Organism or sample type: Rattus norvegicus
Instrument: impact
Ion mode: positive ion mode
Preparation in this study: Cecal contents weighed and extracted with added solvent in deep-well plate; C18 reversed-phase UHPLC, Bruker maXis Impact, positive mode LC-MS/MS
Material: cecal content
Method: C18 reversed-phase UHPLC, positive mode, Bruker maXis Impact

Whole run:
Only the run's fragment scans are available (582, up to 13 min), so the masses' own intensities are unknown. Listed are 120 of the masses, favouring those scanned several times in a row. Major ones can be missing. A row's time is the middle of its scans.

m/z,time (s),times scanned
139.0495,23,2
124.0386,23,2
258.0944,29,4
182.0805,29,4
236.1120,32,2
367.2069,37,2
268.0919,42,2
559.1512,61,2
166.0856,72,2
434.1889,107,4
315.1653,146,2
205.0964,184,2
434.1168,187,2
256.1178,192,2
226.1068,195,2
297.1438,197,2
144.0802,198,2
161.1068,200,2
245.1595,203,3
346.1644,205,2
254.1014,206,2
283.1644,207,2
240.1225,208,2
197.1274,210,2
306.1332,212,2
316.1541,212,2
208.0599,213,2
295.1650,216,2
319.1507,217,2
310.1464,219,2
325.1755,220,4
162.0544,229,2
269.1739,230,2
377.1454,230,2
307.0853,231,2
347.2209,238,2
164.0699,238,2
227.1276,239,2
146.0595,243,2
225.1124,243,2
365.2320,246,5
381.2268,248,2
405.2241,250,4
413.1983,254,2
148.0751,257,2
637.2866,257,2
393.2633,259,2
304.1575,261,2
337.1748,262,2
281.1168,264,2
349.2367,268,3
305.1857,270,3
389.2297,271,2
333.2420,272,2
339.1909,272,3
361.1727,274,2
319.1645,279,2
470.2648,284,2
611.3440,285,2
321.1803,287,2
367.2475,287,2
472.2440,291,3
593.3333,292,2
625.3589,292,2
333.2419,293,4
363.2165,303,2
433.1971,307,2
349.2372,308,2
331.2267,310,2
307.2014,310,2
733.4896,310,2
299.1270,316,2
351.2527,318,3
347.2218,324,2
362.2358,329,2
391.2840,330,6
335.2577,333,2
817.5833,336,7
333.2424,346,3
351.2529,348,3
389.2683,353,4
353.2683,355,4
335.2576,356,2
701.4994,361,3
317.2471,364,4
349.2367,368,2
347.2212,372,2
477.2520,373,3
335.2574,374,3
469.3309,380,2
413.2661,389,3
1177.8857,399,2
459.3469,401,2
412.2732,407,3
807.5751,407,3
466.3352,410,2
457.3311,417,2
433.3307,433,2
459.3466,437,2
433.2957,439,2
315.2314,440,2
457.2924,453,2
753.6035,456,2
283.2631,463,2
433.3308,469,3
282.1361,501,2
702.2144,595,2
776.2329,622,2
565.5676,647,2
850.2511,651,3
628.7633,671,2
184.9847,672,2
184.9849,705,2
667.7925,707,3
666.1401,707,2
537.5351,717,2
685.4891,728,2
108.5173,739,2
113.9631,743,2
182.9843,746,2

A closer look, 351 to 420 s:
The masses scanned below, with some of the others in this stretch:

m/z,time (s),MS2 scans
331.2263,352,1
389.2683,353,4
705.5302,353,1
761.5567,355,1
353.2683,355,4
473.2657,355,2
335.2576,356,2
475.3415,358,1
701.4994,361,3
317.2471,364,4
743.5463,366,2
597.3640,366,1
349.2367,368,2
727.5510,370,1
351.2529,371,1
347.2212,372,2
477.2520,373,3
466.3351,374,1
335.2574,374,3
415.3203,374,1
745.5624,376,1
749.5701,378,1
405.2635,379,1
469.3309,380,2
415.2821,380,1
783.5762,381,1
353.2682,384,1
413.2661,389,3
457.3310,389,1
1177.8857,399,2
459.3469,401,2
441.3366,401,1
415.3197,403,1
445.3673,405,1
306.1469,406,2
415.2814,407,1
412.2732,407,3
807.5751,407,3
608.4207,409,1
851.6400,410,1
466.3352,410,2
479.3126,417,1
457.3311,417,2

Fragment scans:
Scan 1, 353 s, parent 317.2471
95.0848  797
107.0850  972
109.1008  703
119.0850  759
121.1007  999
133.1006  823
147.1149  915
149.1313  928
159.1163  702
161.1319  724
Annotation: Ion formula C21H33O2+; adduct and structure open. Confidence 1.00.
Annotated peaks:
95.0848 C7H11+
107.0850 C8H11+
109.1008 C8H13+
119.0850 C9H11+
121.1007 C9H13+
133.1006 C10H13+
149.1313 C11H17+
159.1163 C12H15+
161.1319 C12H17+

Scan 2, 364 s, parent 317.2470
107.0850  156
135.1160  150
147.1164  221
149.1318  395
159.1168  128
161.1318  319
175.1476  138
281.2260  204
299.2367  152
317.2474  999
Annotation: C21H33O2+; most likely C21H32O2 as [M+H]+. No structure assigned. Confidence 0.93.
Annotated peaks:
107.0850 C8H11+
135.1160 C10H15+
147.1164 C11H15+
149.1318 C11H17+
159.1168 C12H15+
161.1318 C12H17+
175.1476 C13H19+
281.2260 C21H29+
299.2367 C21H31O+
317.2474 precursor

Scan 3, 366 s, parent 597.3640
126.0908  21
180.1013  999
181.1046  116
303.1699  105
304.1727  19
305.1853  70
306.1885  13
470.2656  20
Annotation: Likely Stercobilinogen, CCC1C(=O)NC(Cc2[nH]c(Cc3[nH]c(CC4NC(=O)C(C)C4CC)c(C)c3CCC(=O)O)c(CCC(=O)O)c2C)C1C (C33H48N4O6, [M+H]+). Confidence 0.71.
Ranked candidates for C33H48N4O6 [M+H]+:
Stercobilinogen, CCC1C(=O)NC(Cc2[nH]c(Cc3[nH]c(CC4NC(=O)C(C)C4CC)c(C)c3CCC(=O)O)c(CCC(=O)O)c2C)C1C, p=0.71
other, p=0.29
Annotated peaks:
180.1013 C10H14NO2+
303.1699 C17H23N2O3+
305.1853 C17H25N2O3+

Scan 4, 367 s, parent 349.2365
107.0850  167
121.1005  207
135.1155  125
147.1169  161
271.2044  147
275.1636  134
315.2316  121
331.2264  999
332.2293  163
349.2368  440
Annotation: Ion formula C21H33O4+; adduct and structure open. This scan alone may not settle the call. Confidence 0.98.
Ranked candidates for C21H32O4 [M+H]+:
CC(=O)C1(O)CCC2C3CCC4CC(O)CCC4(C)C3C(=O)CC21C, p=0.42
other, p=0.58
Annotated peaks:
107.0850 C8H11+
121.1005 C9H13+
135.1155 C10H15+
147.1169 C11H15+
271.2044 C19H27O+
275.1636 C17H23O3+
331.2264 C21H31O3+
349.2368 precursor

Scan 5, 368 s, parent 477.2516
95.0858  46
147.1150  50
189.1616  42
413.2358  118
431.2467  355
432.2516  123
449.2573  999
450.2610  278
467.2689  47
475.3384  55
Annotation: Losses from the precursor: CO to 449.2573, CH2O2 to 431.2467, CH2O2 + H2O to 413.2358. No confident formula. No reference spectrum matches.

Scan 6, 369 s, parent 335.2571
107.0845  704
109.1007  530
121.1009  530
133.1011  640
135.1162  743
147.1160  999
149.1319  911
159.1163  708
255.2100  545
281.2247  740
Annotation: Ion formula C21H35O3+; adduct and structure open. Confidence 1.00.
Annotated peaks:
107.0845 C8H11+
109.1007 C8H13+
121.1009 C9H13+
133.1011 C10H13+
135.1162 C10H15+
147.1160 C11H15+
149.1319 C11H17+
159.1163 C12H15+
255.2100 C19H27+
281.2247 C21H29+

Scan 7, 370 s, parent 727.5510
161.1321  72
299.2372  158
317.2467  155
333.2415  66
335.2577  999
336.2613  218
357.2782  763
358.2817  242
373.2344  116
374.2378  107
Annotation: By mass alone: 161.1321 C12H17+. No confident formula. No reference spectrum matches.

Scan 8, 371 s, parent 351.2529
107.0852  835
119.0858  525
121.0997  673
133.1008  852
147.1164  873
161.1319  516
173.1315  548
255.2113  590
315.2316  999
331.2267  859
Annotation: Ion formula C21H35O4+; adduct and structure open. Confidence 1.00.
Ranked candidates for C21H34O4 [M+H]+:
Pregnanetriolone, CC(O)C1(O)CCC2C3CCC4CC(O)CCC4(C)C3C(=O)CC21C, p=0.06
Tetrahydrocorticosterone, CC12CC(O)C3C(CCC4CC(O)CCC43C)C1CCC2C(=O)CO, p=0.06
Tetrahydrodeoxycortisol, CC12CCC(O)CC1CCC1C2CCC2(C)C1CCC2(O)C(=O)CO, p=0.05
CC12CCC(O)CC1CCC1C2CCC2(C)C1CCC2(O)CC(=O)O, p=0.05
other, p=0.78
Annotated peaks:
107.0852 C8H11+
119.0858 C9H11+
121.0997 C9H13+
133.1008 C10H13+
147.1164 C11H15+
161.1319 C12H17+
173.1315 C13H17+
255.2113 C19H27+
315.2316 C21H31O2+

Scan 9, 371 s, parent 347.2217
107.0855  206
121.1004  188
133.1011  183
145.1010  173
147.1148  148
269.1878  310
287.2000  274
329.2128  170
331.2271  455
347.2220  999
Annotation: Ion formula C21H31O4+; adduct and structure open. Confidence 0.99.
Ranked candidates for C21H30O4 [M+H]+:
21-hydroxy-5beta-pregnane-3,11,20-trione, CC12CC(=O)C3C(CCC4CC(=O)CCC43C)C1CCC2C(=O)CO, p=0.07
17alpha-hydroxy-5alpha-pregnan-3,11,20-trione, CC(=O)C1(O)CCC2C3CCC4CC(=O)CCC4(C)C3C(=O)CC21C, p=0.04
CC12CCC3C4(C)CCCC(C)(C(=O)O)C4CCC3(C1)C(C=O)C2=O, p=0.03
other, p=0.86
Annotated peaks:
107.0855 C8H11+
121.1004 C9H13+
133.1011 C10H13+
145.1010 C11H13+
269.1878 C19H25O+
287.2000 C19H27O2+
347.2220 precursor

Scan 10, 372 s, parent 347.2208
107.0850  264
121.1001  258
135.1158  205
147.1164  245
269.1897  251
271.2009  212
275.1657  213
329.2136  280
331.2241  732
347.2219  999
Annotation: Ion formula C21H31O4+; adduct and structure open. Confidence 0.99.
Ranked candidates for C21H30O4 [M+H]+:
CC(=O)C1CCC2C3CCC4=CC(=O)C(O)(O)CC4(C)C3CCC12C, p=0.08
21-hydroxy-5beta-pregnane-3,11,20-trione, CC12CC(=O)C3C(CCC4CC(=O)CCC43C)C1CCC2C(=O)CO, p=0.06
other, p=0.86
Annotated peaks:
107.0850 C8H11+
121.1001 C9H13+
135.1158 C10H15+
147.1164 C11H15+
269.1897 C19H25O+
347.2219 precursor

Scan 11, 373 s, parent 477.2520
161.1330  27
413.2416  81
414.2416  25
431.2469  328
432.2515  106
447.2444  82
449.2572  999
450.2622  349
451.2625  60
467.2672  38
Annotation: Losses from the precursor: CO to 449.2572, CH2O2 to 431.2469. No confident formula. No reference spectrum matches.

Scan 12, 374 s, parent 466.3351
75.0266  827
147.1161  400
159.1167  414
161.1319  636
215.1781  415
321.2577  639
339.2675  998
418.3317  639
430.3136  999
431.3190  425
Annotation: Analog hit: Met-DCA | CSCCC(NC(=O)CCC(C)C1CCC2C3CCC4CC(O)CCC4(C)C3CC(O)C12C)C(=O)O | [M+H]+ | delta -58.0055 | -C2H2O2. 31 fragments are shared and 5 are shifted. So [M+H]+ of C27H47NO3S. The formula is firmer than the structure.
Annotated peaks:
75.0266 C3H7S+
147.1161 C11H15+
159.1167 C12H15+
161.1319 C12H17+
215.1781 C16H23+
339.2675 C24H35O+
430.3136 C27H44NOS+

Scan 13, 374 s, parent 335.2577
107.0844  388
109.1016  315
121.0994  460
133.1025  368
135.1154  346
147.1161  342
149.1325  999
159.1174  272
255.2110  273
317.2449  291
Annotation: Ion formula C21H35O3+; adduct and structure open. Confidence 1.00.
Annotated peaks:
107.0844 C8H11+
109.1016 C8H13+
135.1154 C10H15+
147.1161 C11H15+
149.1325 C11H17+
255.2110 C19H27+
317.2449 C21H33O2+

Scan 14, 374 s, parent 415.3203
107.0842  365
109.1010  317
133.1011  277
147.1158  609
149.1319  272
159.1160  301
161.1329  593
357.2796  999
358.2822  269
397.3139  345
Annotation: [M+H-2H2O]+ of C27H46O5; a weak lead is CC(CCC(=O)OCCCO)C1CCC2C3CCC4CC(O)CCC4(C)C3CC(O)C12C or something close to it. Confidence 0.60.
Ranked candidates:
CC(CCC(=O)OCCCO)C1CCC2C3CCC4CC(O)CCC4(C)C3CC(O)C12C as [M+H-2H2O]+, p=0.25
CC(CCC(=O)OCCCO)C1CCC2C3C(O)CC4CC(O)CCC4(C)C3CCC12C as [M+H-2H2O]+, p=0.14
C=CCOC(=O)CCC(C)C1CCC2C3CCC4CC(O)CCC4(C)C3CC(O)C12C as [M+H-H2O]+, p=0.07
COCCOC(=O)CCC(C)C1CCC2C3CCC4CC(O)CCC4(C)C3CC(O)C12C as [M+H-2H2O]+, p=0.03
other, p=0.51
Annotated peaks:
107.0842 C8H11+
109.1010 C8H13+
133.1011 C10H13+
147.1158 C11H15+
149.1319 C11H17+
159.1160 C12H15+
357.2796 C24H37O2+

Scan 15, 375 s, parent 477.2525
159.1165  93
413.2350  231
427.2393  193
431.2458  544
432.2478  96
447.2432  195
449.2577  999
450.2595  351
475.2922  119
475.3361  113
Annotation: Losses from the precursor: CO to 449.2577, CH2O2 to 431.2458, CH2O2 + H2O to 413.2350. By mass alone: 159.1165 C12H15+. No confident formula. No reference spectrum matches.

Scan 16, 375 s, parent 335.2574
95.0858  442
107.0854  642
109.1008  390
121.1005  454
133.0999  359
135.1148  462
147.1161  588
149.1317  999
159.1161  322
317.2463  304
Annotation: Ion formula C21H35O3+; adduct and structure open. Confidence 1.00.
Annotated peaks:
95.0858 C7H11+
107.0854 C8H11+
109.1008 C8H13+
121.1005 C9H13+
133.0999 C10H13+
147.1161 C11H15+
149.1317 C11H17+
159.1161 C12H15+
317.2463 C21H33O2+

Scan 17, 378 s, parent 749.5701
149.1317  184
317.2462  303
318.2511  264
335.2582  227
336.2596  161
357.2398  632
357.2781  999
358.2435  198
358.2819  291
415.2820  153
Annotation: Ion formula probably C48H77O6+. Confidence 0.69.
Annotated peaks:
149.1317 C11H17+
317.2462 C21H33O2+
335.2582 C21H35O3+
357.2398 C23H33O3+
357.2781 C24H37O2+
415.2820 C26H39O4+

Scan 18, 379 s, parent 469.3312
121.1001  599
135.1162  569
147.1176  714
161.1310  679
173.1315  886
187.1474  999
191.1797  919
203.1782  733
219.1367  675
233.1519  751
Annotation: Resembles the [M+H-H2O]+ spectrum of 3-O-acetyl-11-hydroxy-beta-boswellic acid (CC(=O)OC1CCC2(C)C(CCC3(C)C2C(O)C=C2C4C(C)C(C)CCC4(C)CCC23C)C1(C)C(=O)O, m/z 497.3625); the precursor differs by -C2H4. 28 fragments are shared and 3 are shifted. That gives C30H45O4+. The formula is firmer than the structure.
Annotated peaks:
121.1001 C9H13+
135.1162 C10H15+
161.1310 C12H17+
173.1315 C13H17+
187.1474 C14H19+
191.1797 C14H23+
203.1782 C15H23+
219.1367 C14H19O2+
233.1519 C15H21O2+

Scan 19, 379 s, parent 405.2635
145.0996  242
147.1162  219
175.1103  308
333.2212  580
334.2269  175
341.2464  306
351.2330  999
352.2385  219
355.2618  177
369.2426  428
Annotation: C24H37O5+; most likely C24H36O5 as [M+H]+. No structure assigned. Confidence 0.89. Likely class: Steroids and steroid derivatives.
Ranked candidates for C24H36O5 [M+H]+:
6,7-diketolithocholic acid, CC(CCC(=O)O)C1CCC2C3C(=O)C(=O)C4CC(O)CCC4(C)C3CCC12C, p=0.07
2beta,3beta-Dihydroxy-6-oxo-5alpha-chol-7-en-24-oic acid, CC(CCC(=O)O)C1CCC2C3=CC(=O)C4CC(O)C(O)CC4(C)C3CCC21C, p=0.04
other, p=0.89
Annotated peaks:
145.0996 C11H13+
147.1162 C11H15+
175.1103 C12H15O+
333.2212 C24H29O+
341.2464 C23H33O2+
369.2426 C24H33O3+

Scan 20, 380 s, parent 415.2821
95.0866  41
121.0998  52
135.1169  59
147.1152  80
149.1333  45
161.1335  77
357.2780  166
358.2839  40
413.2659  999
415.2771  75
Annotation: Ion formula C24H40NaO4+; adduct and structure open.

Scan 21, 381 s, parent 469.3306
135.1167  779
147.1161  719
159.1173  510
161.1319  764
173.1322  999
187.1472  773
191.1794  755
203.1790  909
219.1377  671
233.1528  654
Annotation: Ion formula C30H45O4+; adduct and structure open. Confidence 1.00.
Annotated peaks:
135.1167 C10H15+
147.1161 C11H15+
161.1319 C12H17+
173.1322 C13H17+
187.1472 C14H19+
191.1794 C14H23+
203.1790 C15H23+
219.1377 C14H19O2+
233.1528 C15H21O2+

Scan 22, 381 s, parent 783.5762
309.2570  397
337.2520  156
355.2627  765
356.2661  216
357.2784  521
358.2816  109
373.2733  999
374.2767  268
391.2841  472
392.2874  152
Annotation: Ion formula probably C48H79O8+. Confidence 0.59.
Ranked candidates for C48H78O8 [M+H]+:
CC(CCC(=O)OC1CCC2(C)C(C1)CC(O)C1C2CC(O)C2(C)C(C(C)CCC(=O)O)CCC12)C1CCC2C3CCC4CC(O)CCC4(C)C3CC(O)C12C, p=0.29
CC(CCC(=O)O)C1CCC2C3C(O)CC4CC(OC(=O)CCC(C)C5CCC6C7C(O)CC8CC(O)CCC8(C)C7CC(O)C56C)CCC4(C)C3CCC12C, p=0.14
CC(CCC(=O)OC1CCC2(C)C(C1)CC(O)C1C2CC(O)C2(C)C(C(C)CCC(=O)O)CCC12)C1CCC2C3C(O)CC4CC(O)CCC4(C)C3CCC12C, p=0.04
other, p=0.53
Annotated peaks:
309.2570 C23H33+
337.2520 C24H33O+
355.2627 C24H35O2+
357.2784 C24H37O2+
373.2733 C24H37O3+
391.2841 C24H39O4+

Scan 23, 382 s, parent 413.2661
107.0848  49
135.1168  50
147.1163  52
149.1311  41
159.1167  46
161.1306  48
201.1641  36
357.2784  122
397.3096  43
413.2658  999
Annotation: C24H38NaO4+; most likely C24H38O4 as [M+Na]+. No structure assigned. Confidence 0.93. Likely class: Steroids and steroid derivatives.
Ranked candidates for C24H38O4 [M+Na]+:
3alpha,12beta-Dihydroxy-5beta-chol-9(11)-en-24-oic Acid, CC(CCC(=O)O)C1CCC2C3CCC4CC(O)CCC4(C)C3=CC(O)C12C, p=0.15
7alpha-hydroxy-3-oxo-5beta-cholan-24-oate, CC(CCC(=O)O)C1CCC2C3C(O)CC4CC(=O)CCC4(C)C3CCC12C, p=0.09
3beta,6beta-Dihydroxychol-4-en-24-oic Acid, CC(CCC(=O)O)C1CCC2C3CC(O)C4=CC(O)CCC4(C)C3CCC12C, p=0.04
other, p=0.72
Annotated peaks:
107.0848 C8H11+
135.1168 C10H15+
147.1163 C11H15+
149.1311 C11H17+
159.1167 C12H15+
201.1641 C15H21+
413.2658 precursor

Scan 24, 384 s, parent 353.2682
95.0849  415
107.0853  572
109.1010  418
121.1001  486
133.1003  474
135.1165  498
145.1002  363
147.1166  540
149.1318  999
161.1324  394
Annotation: C21H37O4+; most likely C21H36O4 as [M+H]+. No structure assigned. Confidence 0.83.
Annotated peaks:
95.0849 C7H11+
107.0853 C8H11+
109.1010 C8H13+
121.1001 C9H13+
133.1003 C10H13+
135.1165 C10H15+
145.1002 C11H13+
147.1166 C11H15+
149.1318 C11H17+
161.1324 C12H17+

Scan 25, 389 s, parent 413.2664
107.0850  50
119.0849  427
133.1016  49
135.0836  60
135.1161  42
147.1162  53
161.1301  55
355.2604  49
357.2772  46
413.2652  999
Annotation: Ion formula probably C26H37O4+. Confidence 0.66.
Annotated peaks:
107.0850 C8H11+
119.0849 C9H11+
133.1016 C10H13+
135.1161 C10H15+
147.1162 C11H15+
355.2604 C24H35O2+
357.2772 C24H37O2+
413.2652 precursor

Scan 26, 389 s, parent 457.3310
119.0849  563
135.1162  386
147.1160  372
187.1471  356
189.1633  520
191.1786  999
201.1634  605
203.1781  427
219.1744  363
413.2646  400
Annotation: Ion formula C29H45O4+; adduct and structure open. Confidence 1.00.
Annotated peaks:
119.0849 C9H11+
135.1162 C10H15+
147.1160 C11H15+
187.1471 C14H19+
189.1633 C14H21+
191.1786 C14H23+
201.1634 C15H21+
203.1781 C15H23+
219.1744 C15H23O+
413.2646 C26H37O4+

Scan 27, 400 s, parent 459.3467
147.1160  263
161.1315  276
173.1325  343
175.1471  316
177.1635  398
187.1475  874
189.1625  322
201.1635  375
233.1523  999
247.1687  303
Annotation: C29H47O4+; most likely C29H46O4 as [M+H]+. No structure assigned. Confidence 0.98.
Annotated peaks:
147.1160 C11H15+
161.1315 C12H17+
173.1325 C13H17+
175.1471 C13H19+
177.1635 C13H21+
187.1475 C14H19+
189.1625 C14H21+
201.1635 C15H21+
233.1523 C15H21O2+
247.1687 C16H23O2+

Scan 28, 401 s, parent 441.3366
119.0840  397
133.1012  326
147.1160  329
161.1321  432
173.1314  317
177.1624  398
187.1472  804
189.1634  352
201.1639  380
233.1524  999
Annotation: Appears at about the same time as scan 27, and the two masses fit one molecule, C29H46O4, as [M+H]+ there and [M+H-H2O]+ here. So this ion is probably C29H45O3+.
Annotated peaks:
119.0840 C9H11+
133.1012 C10H13+
147.1160 C11H15+
161.1321 C12H17+
173.1314 C13H17+
177.1624 C13H21+
187.1472 C14H19+
189.1634 C14H21+
201.1639 C15H21+
233.1524 C15H21O2+

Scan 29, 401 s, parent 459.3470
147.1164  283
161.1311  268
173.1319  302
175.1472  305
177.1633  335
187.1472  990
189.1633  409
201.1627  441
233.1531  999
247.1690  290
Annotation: C29H47O4+; most likely C29H46O4 as [M+H]+. No structure assigned. Confidence 0.99.
Annotated peaks:
147.1164 C11H15+
161.1311 C12H17+
173.1319 C13H17+
175.1472 C13H19+
177.1633 C13H21+
187.1472 C14H19+
189.1633 C14H21+
201.1627 C15H21+
233.1531 C15H21O2+
247.1690 C16H23O2+

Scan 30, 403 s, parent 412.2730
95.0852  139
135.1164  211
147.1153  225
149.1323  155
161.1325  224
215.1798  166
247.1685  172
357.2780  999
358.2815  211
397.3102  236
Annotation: By mass alone: 161.1325 C12H17+, 149.1323 C11H17+, 135.1164 C10H15+, 95.0852 C7H11+. No confident formula. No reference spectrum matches.

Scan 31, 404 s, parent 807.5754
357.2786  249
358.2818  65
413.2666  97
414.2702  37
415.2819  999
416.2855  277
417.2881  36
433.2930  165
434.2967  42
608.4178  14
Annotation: Ion formula C48H80NaO8+; adduct and structure open. Confidence 1.00. Likely class: Steroids and steroid derivatives.
Annotated peaks:
357.2786 C24H37O2+

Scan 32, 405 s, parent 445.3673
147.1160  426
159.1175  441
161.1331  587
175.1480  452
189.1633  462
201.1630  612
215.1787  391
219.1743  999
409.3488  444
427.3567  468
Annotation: C29H49O3+; most likely C29H48O3 as [M+H]+. No structure assigned. Confidence 0.72.
Annotated peaks:
147.1160 C11H15+
175.1480 C13H19+
189.1633 C14H21+
201.1630 C15H21+
215.1787 C16H23+
219.1743 C15H23O+
427.3567 C29H47O2+

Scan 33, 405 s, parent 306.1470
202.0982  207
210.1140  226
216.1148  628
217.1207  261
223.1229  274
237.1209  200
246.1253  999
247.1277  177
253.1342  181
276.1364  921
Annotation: Losses from the precursor: CH2O to 276.1364, C2H4O2 to 246.1253. Ranked ion formulas (unconfirmed): C13H25NO5P+ 0.10. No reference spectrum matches.

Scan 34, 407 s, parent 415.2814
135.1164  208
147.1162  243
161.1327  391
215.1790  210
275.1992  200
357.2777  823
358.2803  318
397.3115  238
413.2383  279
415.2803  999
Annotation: [M+Na]+ of C24H40O4. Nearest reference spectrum ChenoDeoxyCholic acid, CC(CCC(=O)O)C1CCC2C3C(O)CC4CC(O)CCC4(C)C3CCC12C; the fit is partial, so an isomer is as likely. Alternative with the same formula: Deoxycholic acid (CC(CCC(=O)O)C1CCC2C3CCC4CC(O)CCC4(C)C3CC(O)C12C).
Annotated peaks:
135.1164 C10H15+
147.1162 C11H15+
161.1327 C12H17+
215.1790 C16H23+
275.1992 C18H27O2+
357.2777 C24H37O2+
415.2803 precursor

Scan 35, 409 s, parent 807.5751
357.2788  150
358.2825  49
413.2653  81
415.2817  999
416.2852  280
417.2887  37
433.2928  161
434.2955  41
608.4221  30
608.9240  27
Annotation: Comes out with scan 34, and together they fit one molecule, C24H40O4, as [M+Na]+ there and [2M+Na]+ here. That would make the ion C48H80NaO8+.
Annotated peaks:
357.2788 C24H37O2+

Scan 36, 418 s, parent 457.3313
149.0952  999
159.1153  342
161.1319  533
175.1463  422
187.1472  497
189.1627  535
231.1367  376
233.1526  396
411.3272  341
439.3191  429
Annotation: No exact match. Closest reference: 3-Hydroxy-11-ursen-28,13-olide, CC1CCC23CCC4(C)C5(C)CCC6C(C)(C)C(O)CCC6(C)C5C=CC4(OC2=O)C3C1C ([M+H]+ 455.3520), shifted by +1.9793 (+O -CH2). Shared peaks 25, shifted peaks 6. Formula C29H44O4, [M+H]+. The link is tentative.
Annotated peaks:
149.0952 C10H13O+
159.1153 C12H15+
161.1319 C12H17+
175.1463 C13H19+
187.1472 C14H19+
189.1627 C14H21+
439.3191 C29H43O3+

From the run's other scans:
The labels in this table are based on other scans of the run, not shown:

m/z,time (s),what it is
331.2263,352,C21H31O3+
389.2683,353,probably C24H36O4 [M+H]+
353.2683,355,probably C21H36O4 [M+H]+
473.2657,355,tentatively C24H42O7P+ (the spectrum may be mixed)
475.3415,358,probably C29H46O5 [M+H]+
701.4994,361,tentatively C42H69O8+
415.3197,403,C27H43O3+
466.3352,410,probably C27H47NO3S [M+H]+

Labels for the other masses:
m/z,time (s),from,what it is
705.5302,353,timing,probably [2M+H]+ of the molecule that gives 353.2683 (C21H36O4)
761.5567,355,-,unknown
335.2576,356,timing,probably [M+H-H2O]+ of the molecule that gives 353.2683 (C21H36O4)
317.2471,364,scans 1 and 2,probably C21H32O2 [M+H]+
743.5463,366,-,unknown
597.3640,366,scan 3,"likely Stercobilinogen, C33H48N4O6 [M+H]+"
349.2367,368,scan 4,probably C21H33O4+
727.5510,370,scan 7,unknown
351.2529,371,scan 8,C21H35O4+
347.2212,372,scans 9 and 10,C21H31O4+
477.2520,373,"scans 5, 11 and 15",unknown
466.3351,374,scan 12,probably C27H47NO3S [M+H]+
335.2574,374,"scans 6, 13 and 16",C21H35O3+
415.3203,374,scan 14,"tentatively CC(CCC(=O)OCCCO)C1CCC2C3CCC4CC(O)CCC4(C)C3CC(O)C12C or an isomer, C27H46O5 [M+H-2H2O]+"
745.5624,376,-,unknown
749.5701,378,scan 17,tentatively C48H77O6+
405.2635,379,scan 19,probably C24H36O5 [M+H]+
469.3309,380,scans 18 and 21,C30H45O4+
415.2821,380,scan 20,probably C24H40NaO4+
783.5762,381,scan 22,tentatively C48H79O8+
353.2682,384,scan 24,probably C21H36O4 [M+H]+
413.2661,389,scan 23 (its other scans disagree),probably C24H38O4 [M+Na]+
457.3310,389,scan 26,C29H45O4+
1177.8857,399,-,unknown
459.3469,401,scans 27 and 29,probably C29H46O4 [M+H]+
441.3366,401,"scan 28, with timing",probably [M+H-H2O]+ of the molecule that gives 459.3469 (C29H46O4)
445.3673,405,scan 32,probably C29H48O3 [M+H]+
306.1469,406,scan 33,unknown
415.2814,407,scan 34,"tentatively ChenoDeoxyCholic acid or an isomer, C24H40O4 [M+Na]+"
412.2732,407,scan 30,unknown
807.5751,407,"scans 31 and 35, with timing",probably [2M+Na]+ of the molecule that gives 415.2814 (tentatively ChenoDeoxyCholic acid or an isomer)
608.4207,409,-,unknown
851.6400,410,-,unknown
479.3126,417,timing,probably [M+Na]+ of the molecule that gives 457.3311 (C29H44O4)
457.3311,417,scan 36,probably C29H44O4 [M+H]+

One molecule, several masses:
- At 355 s, 3 masses probably come from one molecule, C21H36O4: 353.2683 [M+H]+, 335.2576 [M+H-H2O]+ and 705.5302 [2M+H]+.
- At 401 s, 2 masses probably come from one molecule, C29H46O4: 459.3469 [M+H]+ and 441.3366 [M+H-H2O]+.
- At 407 s, 2 masses probably come from one molecule, tentatively ChenoDeoxyCholic acid or an isomer (C24H40O4): 415.2814 [M+Na]+ and 807.5751 [2M+Na]+.
- At 417 s, 2 masses probably come from one molecule, C29H44O4: 457.3311 [M+H]+ and 479.3126 [M+Na]+.